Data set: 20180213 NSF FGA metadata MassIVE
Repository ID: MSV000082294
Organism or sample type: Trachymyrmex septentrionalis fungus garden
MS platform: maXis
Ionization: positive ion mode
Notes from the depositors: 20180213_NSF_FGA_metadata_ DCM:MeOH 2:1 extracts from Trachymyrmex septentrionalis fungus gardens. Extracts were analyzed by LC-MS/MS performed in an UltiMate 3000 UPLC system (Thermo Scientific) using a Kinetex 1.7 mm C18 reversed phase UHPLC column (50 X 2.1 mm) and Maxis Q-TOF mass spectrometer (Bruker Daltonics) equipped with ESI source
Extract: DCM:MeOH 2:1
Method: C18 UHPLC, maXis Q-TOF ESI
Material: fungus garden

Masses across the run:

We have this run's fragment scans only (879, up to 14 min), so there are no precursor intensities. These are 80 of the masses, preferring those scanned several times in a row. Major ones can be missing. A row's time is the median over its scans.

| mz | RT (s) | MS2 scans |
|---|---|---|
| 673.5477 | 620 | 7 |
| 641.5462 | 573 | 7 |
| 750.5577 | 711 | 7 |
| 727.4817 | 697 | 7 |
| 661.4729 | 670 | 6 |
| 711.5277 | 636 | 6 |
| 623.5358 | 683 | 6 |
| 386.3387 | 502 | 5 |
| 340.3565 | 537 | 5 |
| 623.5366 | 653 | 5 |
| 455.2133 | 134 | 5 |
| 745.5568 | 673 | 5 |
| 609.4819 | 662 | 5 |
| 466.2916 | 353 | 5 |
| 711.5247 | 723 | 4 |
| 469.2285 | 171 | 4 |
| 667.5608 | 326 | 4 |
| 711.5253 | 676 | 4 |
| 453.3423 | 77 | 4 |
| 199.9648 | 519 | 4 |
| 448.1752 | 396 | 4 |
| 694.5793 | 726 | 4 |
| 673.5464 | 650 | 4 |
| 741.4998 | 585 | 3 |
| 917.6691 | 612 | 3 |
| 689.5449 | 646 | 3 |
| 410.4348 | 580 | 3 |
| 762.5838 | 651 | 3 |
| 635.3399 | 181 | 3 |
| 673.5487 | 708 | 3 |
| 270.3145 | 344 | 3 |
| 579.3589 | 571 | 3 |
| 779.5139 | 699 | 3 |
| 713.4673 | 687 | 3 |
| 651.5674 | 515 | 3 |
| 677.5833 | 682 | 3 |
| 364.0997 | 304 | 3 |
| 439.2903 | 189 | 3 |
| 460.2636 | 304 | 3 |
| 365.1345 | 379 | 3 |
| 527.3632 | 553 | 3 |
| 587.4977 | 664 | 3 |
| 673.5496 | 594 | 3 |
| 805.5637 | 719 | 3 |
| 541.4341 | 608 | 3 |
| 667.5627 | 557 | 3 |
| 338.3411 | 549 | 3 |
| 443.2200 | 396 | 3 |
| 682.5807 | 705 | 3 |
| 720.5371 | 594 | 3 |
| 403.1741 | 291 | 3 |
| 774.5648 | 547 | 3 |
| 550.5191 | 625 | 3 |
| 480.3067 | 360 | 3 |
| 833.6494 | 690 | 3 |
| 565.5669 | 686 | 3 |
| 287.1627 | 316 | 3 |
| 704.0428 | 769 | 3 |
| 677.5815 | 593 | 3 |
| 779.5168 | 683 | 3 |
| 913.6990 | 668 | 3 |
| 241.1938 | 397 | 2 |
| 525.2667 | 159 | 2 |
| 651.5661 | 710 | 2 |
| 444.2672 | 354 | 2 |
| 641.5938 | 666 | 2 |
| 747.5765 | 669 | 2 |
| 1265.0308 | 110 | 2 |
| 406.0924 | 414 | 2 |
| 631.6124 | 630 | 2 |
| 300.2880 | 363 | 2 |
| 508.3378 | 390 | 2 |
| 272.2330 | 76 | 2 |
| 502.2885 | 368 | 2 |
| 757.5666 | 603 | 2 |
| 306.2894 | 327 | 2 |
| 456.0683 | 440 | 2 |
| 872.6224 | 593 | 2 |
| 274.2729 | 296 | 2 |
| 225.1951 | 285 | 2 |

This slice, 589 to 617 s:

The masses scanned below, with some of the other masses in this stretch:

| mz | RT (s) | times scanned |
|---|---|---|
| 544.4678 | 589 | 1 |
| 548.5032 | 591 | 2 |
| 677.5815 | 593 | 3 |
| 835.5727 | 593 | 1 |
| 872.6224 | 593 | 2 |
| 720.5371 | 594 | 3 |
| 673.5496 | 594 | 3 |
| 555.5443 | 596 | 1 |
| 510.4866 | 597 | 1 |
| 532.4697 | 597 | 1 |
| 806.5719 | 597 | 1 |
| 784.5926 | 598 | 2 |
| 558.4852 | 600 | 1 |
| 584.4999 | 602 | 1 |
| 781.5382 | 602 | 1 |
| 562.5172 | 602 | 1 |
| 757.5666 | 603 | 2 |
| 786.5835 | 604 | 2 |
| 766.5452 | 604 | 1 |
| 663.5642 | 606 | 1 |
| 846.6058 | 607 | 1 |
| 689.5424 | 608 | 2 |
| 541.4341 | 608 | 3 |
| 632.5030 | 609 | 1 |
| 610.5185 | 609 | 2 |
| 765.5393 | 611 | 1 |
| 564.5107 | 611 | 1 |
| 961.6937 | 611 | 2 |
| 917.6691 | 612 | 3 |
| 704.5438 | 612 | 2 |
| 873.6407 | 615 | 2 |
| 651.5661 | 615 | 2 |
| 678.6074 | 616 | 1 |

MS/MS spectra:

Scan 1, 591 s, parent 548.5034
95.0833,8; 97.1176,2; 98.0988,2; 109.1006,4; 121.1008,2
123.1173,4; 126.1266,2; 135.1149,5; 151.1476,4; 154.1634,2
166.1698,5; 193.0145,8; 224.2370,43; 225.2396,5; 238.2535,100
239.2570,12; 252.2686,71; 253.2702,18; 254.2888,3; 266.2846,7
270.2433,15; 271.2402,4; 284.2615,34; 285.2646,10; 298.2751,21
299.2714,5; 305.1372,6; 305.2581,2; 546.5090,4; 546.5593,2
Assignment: Candidate ion formulas, none certain: C35H66NO3+, score 0.57. Top candidate: [M+H]+ of C35H65NO3. Assuming C35H66NO3+: assigned product ions: 299.2714 C22H35+, 298.2751 C18H36NO2+, 270.2433 C16H32NO2+, 266.2846 C18H36N+, 252.2686 C17H34N+, 238.2535 C16H32N+, 224.2370 C15H30N+.

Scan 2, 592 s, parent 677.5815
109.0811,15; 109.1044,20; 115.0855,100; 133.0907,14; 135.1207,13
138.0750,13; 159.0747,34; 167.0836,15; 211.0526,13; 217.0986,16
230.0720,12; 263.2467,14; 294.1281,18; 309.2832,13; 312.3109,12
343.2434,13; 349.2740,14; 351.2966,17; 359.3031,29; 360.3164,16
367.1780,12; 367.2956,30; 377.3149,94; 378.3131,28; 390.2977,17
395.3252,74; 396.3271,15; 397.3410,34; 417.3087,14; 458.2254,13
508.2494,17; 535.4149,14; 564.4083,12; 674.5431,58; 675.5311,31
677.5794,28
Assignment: By mass alone: 115.0855 C5H11N2O+.

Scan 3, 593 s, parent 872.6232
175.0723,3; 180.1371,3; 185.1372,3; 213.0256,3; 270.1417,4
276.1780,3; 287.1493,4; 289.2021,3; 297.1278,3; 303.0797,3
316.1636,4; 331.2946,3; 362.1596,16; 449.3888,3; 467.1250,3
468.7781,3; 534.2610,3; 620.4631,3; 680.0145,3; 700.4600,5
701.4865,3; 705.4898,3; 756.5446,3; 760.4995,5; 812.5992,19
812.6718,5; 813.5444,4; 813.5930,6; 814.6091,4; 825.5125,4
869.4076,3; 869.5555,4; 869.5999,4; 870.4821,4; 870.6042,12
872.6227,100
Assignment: Precursor loses C3H9N to 813.5444, C2H4O2 to 812.5992.

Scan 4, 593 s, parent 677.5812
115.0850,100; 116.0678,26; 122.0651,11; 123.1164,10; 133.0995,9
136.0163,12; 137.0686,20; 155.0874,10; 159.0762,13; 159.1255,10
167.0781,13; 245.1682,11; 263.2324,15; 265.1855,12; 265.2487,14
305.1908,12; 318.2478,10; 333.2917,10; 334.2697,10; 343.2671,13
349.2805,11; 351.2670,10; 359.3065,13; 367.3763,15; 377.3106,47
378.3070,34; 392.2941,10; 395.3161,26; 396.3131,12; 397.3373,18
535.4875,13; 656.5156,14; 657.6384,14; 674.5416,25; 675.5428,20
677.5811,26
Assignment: By mass alone: 123.1164 C9H15+, 115.0850 C5H11N2O+.

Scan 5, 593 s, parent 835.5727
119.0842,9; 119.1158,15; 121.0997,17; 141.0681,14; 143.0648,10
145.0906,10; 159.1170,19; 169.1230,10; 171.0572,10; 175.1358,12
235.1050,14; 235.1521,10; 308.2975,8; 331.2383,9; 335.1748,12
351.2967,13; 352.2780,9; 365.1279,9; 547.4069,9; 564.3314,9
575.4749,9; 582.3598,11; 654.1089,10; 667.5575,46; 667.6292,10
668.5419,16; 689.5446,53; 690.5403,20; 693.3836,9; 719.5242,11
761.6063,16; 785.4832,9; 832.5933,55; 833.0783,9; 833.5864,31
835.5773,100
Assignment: By mass alone: 169.1230 C10H17O2+, 159.1170 C12H15+.

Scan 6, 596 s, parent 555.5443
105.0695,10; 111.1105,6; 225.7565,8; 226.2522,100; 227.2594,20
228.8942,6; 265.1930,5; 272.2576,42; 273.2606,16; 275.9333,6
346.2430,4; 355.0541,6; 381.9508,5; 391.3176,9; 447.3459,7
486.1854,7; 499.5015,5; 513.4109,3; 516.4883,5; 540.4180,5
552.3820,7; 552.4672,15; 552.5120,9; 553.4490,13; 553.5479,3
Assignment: By mass alone: 105.0695 C8H9+. Candidate ion formulas, none certain: C34H71N2O3+, score 0.46.

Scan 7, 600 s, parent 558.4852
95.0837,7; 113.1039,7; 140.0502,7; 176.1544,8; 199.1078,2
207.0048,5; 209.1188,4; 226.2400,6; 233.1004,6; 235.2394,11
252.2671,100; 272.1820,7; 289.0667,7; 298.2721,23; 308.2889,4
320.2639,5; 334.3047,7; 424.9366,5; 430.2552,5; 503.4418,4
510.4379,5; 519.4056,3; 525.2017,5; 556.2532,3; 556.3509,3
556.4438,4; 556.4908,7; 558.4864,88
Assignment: The ion is C34H65NNaO3+. This ion alone may not settle the call. Confidence 0.92.
Annotated peaks:
  252.2671 C17H34N+
  298.2721 C18H36NO2+
  334.3047 C20H41NNaO+
  558.4864 C34H65NNaO3+ (precursor)

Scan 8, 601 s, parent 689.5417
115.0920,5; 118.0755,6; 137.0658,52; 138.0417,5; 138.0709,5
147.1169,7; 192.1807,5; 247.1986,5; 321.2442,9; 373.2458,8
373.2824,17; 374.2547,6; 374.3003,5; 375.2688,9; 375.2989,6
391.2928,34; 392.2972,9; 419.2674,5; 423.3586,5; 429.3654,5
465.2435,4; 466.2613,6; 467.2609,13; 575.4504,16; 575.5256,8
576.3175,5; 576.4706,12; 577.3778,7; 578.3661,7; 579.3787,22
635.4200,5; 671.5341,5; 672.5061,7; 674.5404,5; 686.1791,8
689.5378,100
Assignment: Precursor loses H2O to 671.5341. By mass alone: 147.1169 C11H15+.

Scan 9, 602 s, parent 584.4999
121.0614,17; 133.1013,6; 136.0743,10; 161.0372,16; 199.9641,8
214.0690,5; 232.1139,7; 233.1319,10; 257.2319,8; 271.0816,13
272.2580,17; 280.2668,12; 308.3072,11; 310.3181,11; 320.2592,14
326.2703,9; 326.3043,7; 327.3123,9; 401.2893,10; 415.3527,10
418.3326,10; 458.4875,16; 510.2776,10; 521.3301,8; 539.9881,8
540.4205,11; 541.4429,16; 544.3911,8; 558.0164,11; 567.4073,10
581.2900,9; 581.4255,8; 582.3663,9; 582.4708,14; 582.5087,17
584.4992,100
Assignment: Best ion formula, uncertain: C36H67NNaO3+. This ion alone may not settle the call.

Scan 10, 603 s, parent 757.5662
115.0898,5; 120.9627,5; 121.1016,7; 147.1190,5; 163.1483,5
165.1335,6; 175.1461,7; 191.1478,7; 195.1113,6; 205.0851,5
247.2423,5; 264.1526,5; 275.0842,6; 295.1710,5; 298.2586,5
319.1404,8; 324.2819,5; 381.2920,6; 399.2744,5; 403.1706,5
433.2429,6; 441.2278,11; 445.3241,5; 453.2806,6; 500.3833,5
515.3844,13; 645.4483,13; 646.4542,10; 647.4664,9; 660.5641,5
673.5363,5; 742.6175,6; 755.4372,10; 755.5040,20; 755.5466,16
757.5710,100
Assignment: By mass alone: 163.1483 C12H19+, 121.1016 C9H13+.

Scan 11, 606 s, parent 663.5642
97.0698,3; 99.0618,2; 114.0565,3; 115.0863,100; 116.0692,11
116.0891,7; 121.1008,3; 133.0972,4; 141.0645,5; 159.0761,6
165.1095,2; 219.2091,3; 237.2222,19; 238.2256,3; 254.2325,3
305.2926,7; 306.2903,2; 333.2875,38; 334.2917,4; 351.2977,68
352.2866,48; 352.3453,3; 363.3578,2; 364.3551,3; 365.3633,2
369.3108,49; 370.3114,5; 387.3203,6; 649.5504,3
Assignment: Best ion formula, uncertain: C40H75N2O5+. This ion alone may not settle the call. Confidence 0.66.
Annotated peaks:
  115.0863 C5H11N2O+
  116.0692 C5H10NO2+
  141.0645 C6H9N2O2+
  159.0761 C6H11N2O3+
  237.2222 C16H29O+
  305.2926 C20H37N2+
  333.2875 C21H37N2O+
  351.2977 C21H39N2O2+
  369.3108 C21H41N2O3+
  387.3203 C21H43N2O4+

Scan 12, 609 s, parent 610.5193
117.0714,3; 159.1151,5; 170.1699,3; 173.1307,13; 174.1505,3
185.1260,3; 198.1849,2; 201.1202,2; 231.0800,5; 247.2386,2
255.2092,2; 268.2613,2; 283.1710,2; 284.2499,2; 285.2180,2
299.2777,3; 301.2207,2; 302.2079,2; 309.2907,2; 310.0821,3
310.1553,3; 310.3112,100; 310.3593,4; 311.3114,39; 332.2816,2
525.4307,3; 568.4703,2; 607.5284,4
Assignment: Best ion formula, uncertain: C40H68NO3+. Confidence 0.75.
Annotated peaks:
  159.1151 C12H15+
  173.1307 C13H17+
  310.3112 C20H40NO+

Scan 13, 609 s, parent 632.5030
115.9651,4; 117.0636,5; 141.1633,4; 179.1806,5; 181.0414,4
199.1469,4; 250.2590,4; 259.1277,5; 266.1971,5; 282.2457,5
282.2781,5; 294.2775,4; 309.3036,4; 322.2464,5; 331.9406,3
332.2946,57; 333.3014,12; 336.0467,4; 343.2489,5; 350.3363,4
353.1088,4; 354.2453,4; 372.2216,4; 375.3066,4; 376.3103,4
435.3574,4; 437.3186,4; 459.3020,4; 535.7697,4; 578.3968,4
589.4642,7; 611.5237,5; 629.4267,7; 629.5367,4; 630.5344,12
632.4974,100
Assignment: Best ion formula, uncertain: C40H67NNaO3+. This ion alone may not settle the call. Confidence 0.73.
Annotated peaks:
  141.1633 C10H21+
  259.1277 C14H20NaO3+
  282.2781 C18H36NO+
  332.2946 C22H38NO+
  350.3363 C21H45NNaO+
  375.3066 C28H39+
  632.4974 C40H67NNaO3+ (precursor)

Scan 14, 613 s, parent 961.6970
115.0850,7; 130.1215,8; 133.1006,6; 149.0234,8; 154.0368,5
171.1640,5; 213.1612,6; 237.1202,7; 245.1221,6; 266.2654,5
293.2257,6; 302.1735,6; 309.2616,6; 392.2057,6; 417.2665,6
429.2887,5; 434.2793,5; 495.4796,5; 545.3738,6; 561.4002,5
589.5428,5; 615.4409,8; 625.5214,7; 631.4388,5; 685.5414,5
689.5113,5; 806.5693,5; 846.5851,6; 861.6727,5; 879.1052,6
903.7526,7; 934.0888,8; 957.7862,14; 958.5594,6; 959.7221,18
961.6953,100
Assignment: By mass alone: 133.1006 C10H13+, 115.0850 C5H11N2O+.

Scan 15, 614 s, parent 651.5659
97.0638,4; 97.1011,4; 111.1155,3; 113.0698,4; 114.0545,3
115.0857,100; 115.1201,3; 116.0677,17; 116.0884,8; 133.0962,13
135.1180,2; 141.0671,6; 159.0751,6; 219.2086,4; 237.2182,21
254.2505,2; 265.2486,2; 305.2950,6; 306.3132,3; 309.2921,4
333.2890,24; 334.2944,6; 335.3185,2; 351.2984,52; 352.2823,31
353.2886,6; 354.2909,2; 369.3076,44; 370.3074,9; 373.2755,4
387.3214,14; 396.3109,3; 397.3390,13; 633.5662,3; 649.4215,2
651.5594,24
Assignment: Likely formula C39H74N2O5 ([M+H]+, ion C39H75N2O5+). Confidence 0.94. Class: Carboxylic acids and derivatives.
Annotated peaks:
  97.1011 C7H13+
  113.0698 C5H9N2O+
  115.0857 C5H11N2O+
  133.0962 C5H13N2O2+
  159.0751 C6H11N2O3+
  305.2950 C20H37N2+
  333.2890 C21H37N2O+
  351.2984 C21H39N2O2+
  352.2823 C21H38NO3+
  369.3076 C21H41N2O3+
  387.3214 C21H43N2O4+
  397.3390 C23H45N2O3+
  651.5594 C39H75N2O5+ (precursor)
Structure candidates for C39H74N2O5 [M+H]+, most likely first:
  CCCCCCCCC=CCCCCCCCC(=O)OC(CCCCCCCCCCCCC)CC(=O)NC(CCCN)C(=O)O (in silico) (9%)
  CCCCCCCCC=CCCCCCCCC(=O)OC(CCCCCCCC)CCCCCCC(=O)NC(CCCN)C(=O)O (7%)
  other (84%)

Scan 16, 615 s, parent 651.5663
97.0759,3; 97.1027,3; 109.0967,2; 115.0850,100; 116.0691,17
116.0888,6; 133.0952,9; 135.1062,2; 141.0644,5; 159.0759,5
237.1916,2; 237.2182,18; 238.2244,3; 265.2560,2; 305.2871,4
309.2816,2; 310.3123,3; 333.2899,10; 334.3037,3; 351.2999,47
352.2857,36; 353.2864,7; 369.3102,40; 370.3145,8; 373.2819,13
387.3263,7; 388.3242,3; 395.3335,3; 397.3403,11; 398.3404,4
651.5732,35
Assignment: Likely formula C39H74N2O5 ([M+H]+, ion C39H75N2O5+). Confidence 0.94. Class: Carboxylic acids and derivatives.
Annotated peaks:
  115.0850 C5H11N2O+
  116.0691 C5H10NO2+
  141.0644 C6H9N2O2+
  159.0759 C6H11N2O3+
  333.2899 C21H37N2O+
  351.2999 C21H39N2O2+
  352.2857 C21H38NO3+
  369.3102 C21H41N2O3+
  397.3403 C23H45N2O3+
  651.5732 C39H75N2O5+ (precursor)
Structure candidates for C39H74N2O5 [M+H]+, most likely first:
  CCCCCCCCC=CCCCCCCCC(=O)OC(CCCCCCCCCCCCC)CC(=O)NC(CCCN)C(=O)O (in silico) (9%)
  CCCCCCCCC=CCCCCCCCC(=O)OC(CCCCCCCC)CCCCCCC(=O)NC(CCCN)C(=O)O (7%)
  other (84%)

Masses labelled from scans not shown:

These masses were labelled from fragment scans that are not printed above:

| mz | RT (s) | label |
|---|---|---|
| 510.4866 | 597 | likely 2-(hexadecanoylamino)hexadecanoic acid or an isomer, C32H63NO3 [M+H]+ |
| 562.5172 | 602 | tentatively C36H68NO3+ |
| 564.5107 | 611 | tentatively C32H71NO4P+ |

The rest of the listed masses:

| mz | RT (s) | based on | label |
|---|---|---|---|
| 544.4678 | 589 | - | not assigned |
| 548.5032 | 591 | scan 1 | not assigned |
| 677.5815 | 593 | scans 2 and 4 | not assigned |
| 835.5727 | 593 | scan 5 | not assigned |
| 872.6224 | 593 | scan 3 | not assigned |
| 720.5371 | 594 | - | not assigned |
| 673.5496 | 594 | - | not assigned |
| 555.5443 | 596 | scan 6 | not assigned |
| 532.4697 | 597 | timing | probably [M+Na]+ of the molecule that gives 510.4866 (likely 2-(hexadecanoylamino)hexadecanoic acid or an isomer) |
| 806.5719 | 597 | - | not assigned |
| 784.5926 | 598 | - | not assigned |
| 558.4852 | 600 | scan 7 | probably C34H65NNaO3+ |
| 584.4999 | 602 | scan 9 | tentatively C36H67NNaO3+ |
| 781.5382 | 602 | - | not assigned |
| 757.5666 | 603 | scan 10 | not assigned |
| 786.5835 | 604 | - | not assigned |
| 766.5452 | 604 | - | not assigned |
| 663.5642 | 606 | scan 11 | tentatively C40H75N2O5+ |
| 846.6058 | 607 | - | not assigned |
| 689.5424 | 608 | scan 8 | not assigned |
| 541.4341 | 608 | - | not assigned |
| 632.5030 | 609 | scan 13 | tentatively C40H67NNaO3+ |
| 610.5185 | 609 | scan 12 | tentatively C40H68NO3+ |
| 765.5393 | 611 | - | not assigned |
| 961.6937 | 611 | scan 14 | not assigned |
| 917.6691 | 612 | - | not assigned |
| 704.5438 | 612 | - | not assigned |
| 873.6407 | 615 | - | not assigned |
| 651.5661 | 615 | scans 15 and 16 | probably C39H74N2O5 [M+H]+ |
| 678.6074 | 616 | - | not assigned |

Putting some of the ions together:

- At 597 s, 2 masses probably come from one molecule, likely 2-(hexadecanoylamino)hexadecanoic acid or an isomer (C32H63NO3): 510.4866 [M+H]+ and 532.4697 [M+Na]+.